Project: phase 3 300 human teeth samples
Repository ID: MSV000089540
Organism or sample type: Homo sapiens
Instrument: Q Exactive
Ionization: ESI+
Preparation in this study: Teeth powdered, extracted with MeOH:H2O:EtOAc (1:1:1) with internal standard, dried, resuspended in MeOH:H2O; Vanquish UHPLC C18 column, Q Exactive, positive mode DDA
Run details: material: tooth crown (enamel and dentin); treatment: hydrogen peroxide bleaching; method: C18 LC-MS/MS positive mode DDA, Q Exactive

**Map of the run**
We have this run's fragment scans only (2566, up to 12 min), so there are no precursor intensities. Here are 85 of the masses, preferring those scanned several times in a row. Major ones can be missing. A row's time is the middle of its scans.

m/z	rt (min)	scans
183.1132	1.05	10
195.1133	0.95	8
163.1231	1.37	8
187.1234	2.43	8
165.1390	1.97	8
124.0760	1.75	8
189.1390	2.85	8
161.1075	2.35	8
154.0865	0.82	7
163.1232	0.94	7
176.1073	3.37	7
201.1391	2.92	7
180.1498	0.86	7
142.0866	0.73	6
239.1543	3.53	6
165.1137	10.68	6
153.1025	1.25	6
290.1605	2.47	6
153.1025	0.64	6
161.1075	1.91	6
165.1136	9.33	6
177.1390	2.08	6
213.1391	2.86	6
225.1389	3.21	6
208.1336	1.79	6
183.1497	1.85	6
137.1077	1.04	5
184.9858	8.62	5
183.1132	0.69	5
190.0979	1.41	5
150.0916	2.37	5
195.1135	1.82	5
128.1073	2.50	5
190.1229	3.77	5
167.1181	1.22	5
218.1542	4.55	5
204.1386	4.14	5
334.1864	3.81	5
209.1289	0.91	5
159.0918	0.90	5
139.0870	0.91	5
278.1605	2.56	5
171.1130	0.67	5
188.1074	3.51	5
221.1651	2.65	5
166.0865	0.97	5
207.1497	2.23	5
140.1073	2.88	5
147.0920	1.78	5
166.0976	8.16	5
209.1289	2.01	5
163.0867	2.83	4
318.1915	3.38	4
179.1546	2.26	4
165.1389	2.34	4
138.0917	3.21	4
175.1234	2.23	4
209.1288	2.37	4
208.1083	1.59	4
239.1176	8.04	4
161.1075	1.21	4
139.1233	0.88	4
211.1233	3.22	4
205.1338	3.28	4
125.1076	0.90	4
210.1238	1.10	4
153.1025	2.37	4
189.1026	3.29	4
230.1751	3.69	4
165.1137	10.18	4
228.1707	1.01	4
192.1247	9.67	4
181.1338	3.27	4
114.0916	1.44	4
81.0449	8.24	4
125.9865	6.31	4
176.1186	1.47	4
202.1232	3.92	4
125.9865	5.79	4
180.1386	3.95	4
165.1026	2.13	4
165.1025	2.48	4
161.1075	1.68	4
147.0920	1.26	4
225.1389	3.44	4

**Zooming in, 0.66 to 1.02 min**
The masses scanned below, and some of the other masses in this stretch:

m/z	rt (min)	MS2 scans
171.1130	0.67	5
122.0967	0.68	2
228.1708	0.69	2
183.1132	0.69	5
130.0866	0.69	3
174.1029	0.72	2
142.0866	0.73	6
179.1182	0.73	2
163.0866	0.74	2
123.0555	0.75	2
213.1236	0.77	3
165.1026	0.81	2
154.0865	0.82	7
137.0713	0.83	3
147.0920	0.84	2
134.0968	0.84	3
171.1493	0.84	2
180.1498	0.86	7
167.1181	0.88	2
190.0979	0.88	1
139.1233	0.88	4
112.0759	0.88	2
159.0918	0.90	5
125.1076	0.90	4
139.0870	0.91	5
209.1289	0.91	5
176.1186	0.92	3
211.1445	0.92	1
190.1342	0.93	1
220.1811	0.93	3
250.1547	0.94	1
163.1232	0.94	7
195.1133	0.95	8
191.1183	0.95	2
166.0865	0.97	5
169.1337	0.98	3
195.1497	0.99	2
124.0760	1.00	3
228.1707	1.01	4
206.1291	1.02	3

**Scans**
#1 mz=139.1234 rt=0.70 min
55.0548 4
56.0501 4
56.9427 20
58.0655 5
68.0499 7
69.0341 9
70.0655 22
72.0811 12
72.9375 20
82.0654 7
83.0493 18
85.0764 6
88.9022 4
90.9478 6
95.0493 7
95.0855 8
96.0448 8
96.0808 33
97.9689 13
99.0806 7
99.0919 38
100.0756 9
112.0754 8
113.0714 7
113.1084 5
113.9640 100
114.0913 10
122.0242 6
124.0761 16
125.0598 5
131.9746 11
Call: The ion is C8H15N2+. This scan alone may not settle the call. Some main peaks are unassigned, so the spectrum may be mixed.

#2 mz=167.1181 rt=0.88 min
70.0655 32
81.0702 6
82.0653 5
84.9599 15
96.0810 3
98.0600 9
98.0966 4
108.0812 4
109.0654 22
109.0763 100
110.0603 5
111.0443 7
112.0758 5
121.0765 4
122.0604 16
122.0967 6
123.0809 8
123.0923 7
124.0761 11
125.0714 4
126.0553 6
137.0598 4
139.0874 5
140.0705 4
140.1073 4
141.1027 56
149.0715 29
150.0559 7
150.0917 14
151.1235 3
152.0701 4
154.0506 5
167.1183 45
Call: Ion formula probably C9H15N2O+.
Peak formulas, by exact mass: 70.0655 = C4H8N+; 81.0702 = C6H9+; 82.0653 = C5H8N+; 98.0600 = C5H8NO+; 109.0654 = C7H9O+; 109.0763 = C6H9N2+; 110.0603 = C6H8NO+; 112.0758 = C6H10NO+; 122.0604 = C7H8NO+; 122.0967 = C8H12N+; 123.0809 = C8H11O+; 123.0923 = C7H11N2+; 124.0761 = C7H10NO+; 125.0714 = C6H9N2O+; 139.0874 = C7H11N2O+; 141.1027 = C7H13N2O+; 150.0917 = C9H12NO+; 167.1183 = C9H15N2O+ (precursor)

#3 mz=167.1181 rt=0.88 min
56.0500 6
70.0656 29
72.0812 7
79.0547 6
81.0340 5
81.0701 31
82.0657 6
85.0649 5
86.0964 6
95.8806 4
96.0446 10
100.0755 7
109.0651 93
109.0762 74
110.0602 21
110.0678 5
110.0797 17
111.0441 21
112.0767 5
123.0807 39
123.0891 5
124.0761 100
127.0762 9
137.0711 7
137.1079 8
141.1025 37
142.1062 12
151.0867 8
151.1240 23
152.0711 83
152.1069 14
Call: The ion is C9H15N2O+.
Peak formulas, by exact mass: 56.0500 = C3H6N+; 70.0656 = C4H8N+; 72.0812 = C4H10N+; 79.0547 = C6H7+; 81.0340 = C5H5O+; 81.0701 = C6H9+; 82.0657 = C5H8N+; 85.0649 = C5H9O+; 86.0964 = C5H12N+; 96.0446 = C5H6NO+; 100.0755 = C5H10NO+; 109.0651 = C7H9O+; 109.0762 = C6H9N2+; 110.0602 = C6H8NO+; 112.0767 = C6H10NO+; 123.0807 = C8H11O+; 124.0761 = C7H10NO+; 137.0711 = C7H9N2O+; 137.1079 = C8H13N2+; 141.1025 = C7H13N2O+; 151.0867 = C8H11N2O+

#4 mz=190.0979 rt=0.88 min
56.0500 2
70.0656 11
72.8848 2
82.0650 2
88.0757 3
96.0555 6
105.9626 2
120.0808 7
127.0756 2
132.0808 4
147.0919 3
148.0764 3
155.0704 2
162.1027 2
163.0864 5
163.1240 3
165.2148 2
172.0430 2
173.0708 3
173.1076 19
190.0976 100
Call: Ion formula probably C10H12N3O+. Another ion of the same compound would help confirm this.
Peak formulas, by exact mass: 56.0500 = C3H6N+; 70.0656 = C4H8N+; 82.0650 = C5H8N+; 96.0555 = C4H6N3+; 120.0808 = C8H10N+; 132.0808 = C9H10N+; 147.0919 = C9H11N2+; 148.0764 = C9H10NO+; 162.1027 = C9H12N3+; 163.0864 = C9H11N2O+; 173.0708 = C10H9N2O+; 190.0976 = C10H12N3O+ (precursor)

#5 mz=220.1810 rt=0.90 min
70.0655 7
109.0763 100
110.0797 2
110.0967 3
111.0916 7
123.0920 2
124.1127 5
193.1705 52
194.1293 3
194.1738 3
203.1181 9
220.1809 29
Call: Ion formula probably C13H22N3+.
Peak formulas, by exact mass: 70.0655 = C4H8N+; 109.0763 = C6H9N2+; 111.0916 = C6H11N2+; 124.1127 = C8H14N+; 193.1705 = C12H21N2+; 220.1809 = C13H22N3+ (precursor)

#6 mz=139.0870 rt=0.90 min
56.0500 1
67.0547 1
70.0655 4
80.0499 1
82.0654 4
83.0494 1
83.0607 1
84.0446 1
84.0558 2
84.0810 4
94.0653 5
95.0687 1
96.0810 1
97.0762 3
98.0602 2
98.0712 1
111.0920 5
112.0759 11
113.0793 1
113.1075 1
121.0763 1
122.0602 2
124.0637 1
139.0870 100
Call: The ion is C7H11N2O+.
Peak formulas, by exact mass: 56.0500 = C3H6N+; 67.0547 = C5H7+; 70.0655 = C4H8N+; 80.0499 = C5H6N+; 82.0654 = C5H8N+; 83.0494 = C5H7O+; 83.0607 = C4H7N2+; 84.0446 = C4H6NO+; 84.0810 = C5H10N+; 94.0653 = C6H8N+; 96.0810 = C6H10N+; 97.0762 = C5H9N2+; 98.0602 = C5H8NO+; 111.0920 = C6H11N2+; 112.0759 = C6H10NO+; 121.0763 = C7H9N2+; 122.0602 = C7H8NO+; 139.0870 = C7H11N2O+ (precursor)

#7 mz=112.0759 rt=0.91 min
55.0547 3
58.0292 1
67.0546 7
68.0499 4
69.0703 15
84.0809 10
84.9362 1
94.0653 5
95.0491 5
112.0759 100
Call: The ion is C6H10NO+.
Peak formulas, by exact mass: 55.0547 = C4H7+; 58.0292 = C2H4NO+; 67.0546 = C5H7+; 68.0499 = C4H6N+; 69.0703 = C5H9+; 84.0809 = C5H10N+; 94.0653 = C6H8N+; 95.0491 = C6H7O+; 112.0759 = C6H10NO+ (precursor)

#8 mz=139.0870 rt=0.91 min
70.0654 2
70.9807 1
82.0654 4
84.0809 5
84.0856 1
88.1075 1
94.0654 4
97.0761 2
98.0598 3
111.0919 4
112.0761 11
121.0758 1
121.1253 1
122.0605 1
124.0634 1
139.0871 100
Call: The ion is C7H11N2O+.
Peak formulas, by exact mass: 70.0654 = C4H8N+; 82.0654 = C5H8N+; 84.0809 = C5H10N+; 94.0654 = C6H8N+; 97.0761 = C5H9N2+; 98.0598 = C5H8NO+; 111.0919 = C6H11N2+; 112.0761 = C6H10NO+; 121.0758 = C7H9N2+; 122.0605 = C7H8NO+; 124.0634 = C6H8N2O+•; 139.0871 = C7H11N2O+ (precursor)

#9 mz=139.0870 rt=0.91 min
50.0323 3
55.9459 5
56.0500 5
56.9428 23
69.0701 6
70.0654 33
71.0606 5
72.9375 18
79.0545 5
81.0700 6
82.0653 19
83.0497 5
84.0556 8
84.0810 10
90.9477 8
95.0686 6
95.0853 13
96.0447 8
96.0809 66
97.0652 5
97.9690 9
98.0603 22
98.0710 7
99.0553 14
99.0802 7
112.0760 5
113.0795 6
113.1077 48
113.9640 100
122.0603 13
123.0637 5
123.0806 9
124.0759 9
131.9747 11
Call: Ion formula probably C7H11N2O+. Some main peaks are unassigned, so the spectrum may be mixed.

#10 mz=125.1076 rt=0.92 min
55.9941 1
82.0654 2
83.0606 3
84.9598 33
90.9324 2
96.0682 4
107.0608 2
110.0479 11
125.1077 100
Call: Ion formula probably C7H13N2+. This scan alone may not settle the call.

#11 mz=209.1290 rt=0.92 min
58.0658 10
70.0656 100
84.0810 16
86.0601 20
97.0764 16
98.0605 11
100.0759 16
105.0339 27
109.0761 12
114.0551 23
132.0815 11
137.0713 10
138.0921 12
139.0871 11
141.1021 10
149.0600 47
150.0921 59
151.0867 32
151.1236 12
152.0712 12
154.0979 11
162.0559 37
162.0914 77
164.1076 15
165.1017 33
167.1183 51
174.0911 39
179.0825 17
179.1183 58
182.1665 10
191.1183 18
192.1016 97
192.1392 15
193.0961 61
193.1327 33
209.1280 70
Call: The ion is C11H17N2O2+.
Peak formulas, by exact mass: 58.0658 = C3H8N+; 70.0656 = C4H8N+; 84.0810 = C5H10N+; 86.0601 = C4H8NO+; 97.0764 = C5H9N2+; 98.0605 = C5H8NO+; 100.0759 = C5H10NO+; 105.0339 = C7H5O+; 109.0761 = C6H9N2+; 114.0551 = C5H8NO2+; 132.0815 = C9H10N+; 137.0713 = C7H9N2O+; 138.0921 = C8H12NO+; 139.0871 = C7H11N2O+; 141.1021 = C7H13N2O+; 149.0600 = C9H9O2+; 150.0921 = C9H12NO+; 151.0867 = C8H11N2O+; 151.1236 = C9H15N2+; 152.0712 = C8H10NO2+; 162.0914 = C10H12NO+; 164.1076 = C10H14NO+; 165.1017 = C9H13N2O+; 167.1183 = C9H15N2O+; 174.0911 = C11H12NO+; 179.0825 = C9H11N2O2+; 179.1183 = C10H15N2O+; 191.1183 = C11H15N2O+; 192.1016 = C11H14NO2+; 209.1280 = C11H17N2O2+ (precursor)

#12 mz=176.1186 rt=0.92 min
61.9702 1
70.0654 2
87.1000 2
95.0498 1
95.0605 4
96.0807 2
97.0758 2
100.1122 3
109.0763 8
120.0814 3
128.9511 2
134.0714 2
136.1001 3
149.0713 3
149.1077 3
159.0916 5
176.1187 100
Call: The ion is C10H14N3+.
Peak formulas, by exact mass: 70.0654 = C4H8N+; 95.0605 = C5H7N2+; 96.0807 = C6H10N+; 97.0758 = C5H9N2+; 109.0763 = C6H9N2+; 120.0814 = C8H10N+; 134.0714 = C7H8N3+; 136.1001 = C8H12N2+•; 149.1077 = C9H13N2+; 159.0916 = C10H11N2+; 176.1187 = C10H14N3+ (precursor)

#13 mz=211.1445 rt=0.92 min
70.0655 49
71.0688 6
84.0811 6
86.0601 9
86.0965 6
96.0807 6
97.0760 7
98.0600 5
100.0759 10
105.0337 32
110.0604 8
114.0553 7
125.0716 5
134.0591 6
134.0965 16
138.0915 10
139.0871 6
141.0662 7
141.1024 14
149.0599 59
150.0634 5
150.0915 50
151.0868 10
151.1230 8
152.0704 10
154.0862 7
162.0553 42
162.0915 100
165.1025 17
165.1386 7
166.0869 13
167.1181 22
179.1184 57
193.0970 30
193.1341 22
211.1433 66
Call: Ion C11H19N2O2+, likely [M+H]+ of C11H18N2O2; structure open.
Peak formulas, by exact mass: 70.0655 = C4H8N+; 84.0811 = C5H10N+; 86.0601 = C4H8NO+; 86.0965 = C5H12N+; 96.0807 = C6H10N+; 97.0760 = C5H9N2+; 98.0600 = C5H8NO+; 100.0759 = C5H10NO+; 105.0337 = C7H5O+; 110.0604 = C6H8NO+; 114.0553 = C5H8NO2+; 125.0716 = C6H9N2O+; 134.0965 = C9H12N+; 138.0915 = C8H12NO+; 139.0871 = C7H11N2O+; 141.0662 = C6H9N2O2+; 141.1024 = C7H13N2O+; 150.0915 = C9H12NO+; 151.0868 = C8H11N2O+; 151.1230 = C9H15N2+; 152.0704 = C8H10NO2+; 154.0862 = C8H12NO2+; 162.0915 = C10H12NO+; 165.1025 = C9H13N2O+; 165.1386 = C10H17N2+; 166.0869 = C9H12NO2+; 167.1181 = C9H15N2O+; 179.1184 = C10H15N2O+; 193.1341 = C11H17N2O+; 211.1433 = C11H19N2O2+ (precursor)

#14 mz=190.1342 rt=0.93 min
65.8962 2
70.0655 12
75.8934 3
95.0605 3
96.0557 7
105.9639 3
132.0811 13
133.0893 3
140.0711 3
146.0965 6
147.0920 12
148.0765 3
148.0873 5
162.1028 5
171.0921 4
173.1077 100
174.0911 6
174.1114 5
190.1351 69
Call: The ion is C11H16N3+.
Peak formulas, by exact mass: 70.0655 = C4H8N+; 96.0557 = C4H6N3+; 132.0811 = C9H10N+; 146.0965 = C10H12N+; 147.0920 = C9H11N2+; 148.0873 = C8H10N3+; 162.1028 = C9H12N3+; 173.1077 = C11H13N2+; 190.1351 = C11H16N3+ (precursor)

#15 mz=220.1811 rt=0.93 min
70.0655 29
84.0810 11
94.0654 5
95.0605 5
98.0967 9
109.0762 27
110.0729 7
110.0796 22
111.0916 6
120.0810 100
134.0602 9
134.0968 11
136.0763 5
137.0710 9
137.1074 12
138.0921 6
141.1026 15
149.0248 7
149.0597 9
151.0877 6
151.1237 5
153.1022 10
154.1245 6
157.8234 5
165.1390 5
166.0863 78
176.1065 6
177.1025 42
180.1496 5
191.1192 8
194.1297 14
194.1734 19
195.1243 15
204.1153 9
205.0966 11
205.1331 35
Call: Ion formula probably C13H22N3+. Some main peaks are unassigned, so the spectrum may be mixed.

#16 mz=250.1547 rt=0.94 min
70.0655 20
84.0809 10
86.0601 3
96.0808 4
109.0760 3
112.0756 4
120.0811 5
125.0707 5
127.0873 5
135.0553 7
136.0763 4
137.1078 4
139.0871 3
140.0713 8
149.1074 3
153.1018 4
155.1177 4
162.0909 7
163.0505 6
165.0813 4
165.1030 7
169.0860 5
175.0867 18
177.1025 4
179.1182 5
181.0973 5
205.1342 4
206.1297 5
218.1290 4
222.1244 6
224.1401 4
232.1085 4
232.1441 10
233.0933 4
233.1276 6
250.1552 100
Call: Ion formula probably C13H20N3O2+.
Peak formulas, by exact mass: 70.0655 = C4H8N+; 84.0809 = C5H10N+; 86.0601 = C4H8NO+; 96.0808 = C6H10N+; 109.0760 = C6H9N2+; 112.0756 = C6H10NO+; 120.0811 = C8H10N+; 125.0707 = C6H9N2O+; 127.0873 = C6H11N2O+; 135.0553 = C7H7N2O+; 136.0763 = C8H10NO+; 137.1078 = C8H13N2+; 139.0871 = C7H11N2O+; 140.0713 = C7H10NO2+; 149.1074 = C9H13N2+; 153.1018 = C8H13N2O+; 155.1177 = C8H15N2O+; 162.0909 = C10H12NO+; 163.0505 = C8H7N2O2+; 165.1030 = C9H13N2O+; 175.0867 = C10H11N2O+; 177.1025 = C10H13N2O+; 179.1182 = C10H15N2O+; 181.0973 = C9H13N2O2+; 205.1342 = C12H17N2O+; 206.1297 = C11H16N3O+; 218.1290 = C12H16N3O+; 222.1244 = C11H16N3O2+; 224.1401 = C11H18N3O2+; 232.1441 = C13H18N3O+; 250.1552 = C13H20N3O2+ (precursor)

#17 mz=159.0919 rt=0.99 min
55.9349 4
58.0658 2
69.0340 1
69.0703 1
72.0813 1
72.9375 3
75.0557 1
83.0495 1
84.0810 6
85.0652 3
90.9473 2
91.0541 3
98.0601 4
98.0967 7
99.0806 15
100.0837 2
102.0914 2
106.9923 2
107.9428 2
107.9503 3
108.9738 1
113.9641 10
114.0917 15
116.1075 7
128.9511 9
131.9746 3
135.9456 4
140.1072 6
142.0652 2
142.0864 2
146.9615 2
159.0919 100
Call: Ion formula probably C10H11N2+. This scan alone may not settle the call.

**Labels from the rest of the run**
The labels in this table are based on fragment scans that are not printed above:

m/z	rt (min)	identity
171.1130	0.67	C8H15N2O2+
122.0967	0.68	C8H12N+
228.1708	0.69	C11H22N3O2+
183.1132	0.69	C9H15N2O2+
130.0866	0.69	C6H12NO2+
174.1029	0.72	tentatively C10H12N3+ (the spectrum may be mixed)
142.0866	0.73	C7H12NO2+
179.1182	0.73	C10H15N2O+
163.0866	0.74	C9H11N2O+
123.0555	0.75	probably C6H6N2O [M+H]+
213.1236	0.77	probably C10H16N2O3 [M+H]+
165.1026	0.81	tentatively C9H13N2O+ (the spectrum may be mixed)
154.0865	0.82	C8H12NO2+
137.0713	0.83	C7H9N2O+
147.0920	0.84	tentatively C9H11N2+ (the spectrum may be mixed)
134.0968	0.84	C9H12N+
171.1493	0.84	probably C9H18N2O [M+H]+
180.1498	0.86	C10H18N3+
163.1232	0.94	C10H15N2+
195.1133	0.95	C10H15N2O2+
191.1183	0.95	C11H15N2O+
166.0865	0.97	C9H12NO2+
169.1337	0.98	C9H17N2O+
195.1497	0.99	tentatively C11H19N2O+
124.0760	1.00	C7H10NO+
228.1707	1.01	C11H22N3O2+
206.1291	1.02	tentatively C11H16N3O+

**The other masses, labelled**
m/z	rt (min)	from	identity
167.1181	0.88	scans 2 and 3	tentatively C9H15N2O+
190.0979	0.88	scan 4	tentatively C10H12N3O+
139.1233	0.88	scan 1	probably C8H15N2+ (the spectrum may be mixed)
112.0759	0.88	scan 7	C6H10NO+
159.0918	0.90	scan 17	tentatively C10H11N2+
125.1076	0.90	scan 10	tentatively C7H13N2+
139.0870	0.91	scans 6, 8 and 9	C7H11N2O+
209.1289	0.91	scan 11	C11H17N2O2+
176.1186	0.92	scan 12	C10H14N3+
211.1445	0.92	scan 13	probably C11H18N2O2 [M+H]+
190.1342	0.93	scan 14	C11H16N3+
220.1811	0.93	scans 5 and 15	tentatively C13H22N3+
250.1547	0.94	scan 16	tentatively C13H20N3O2+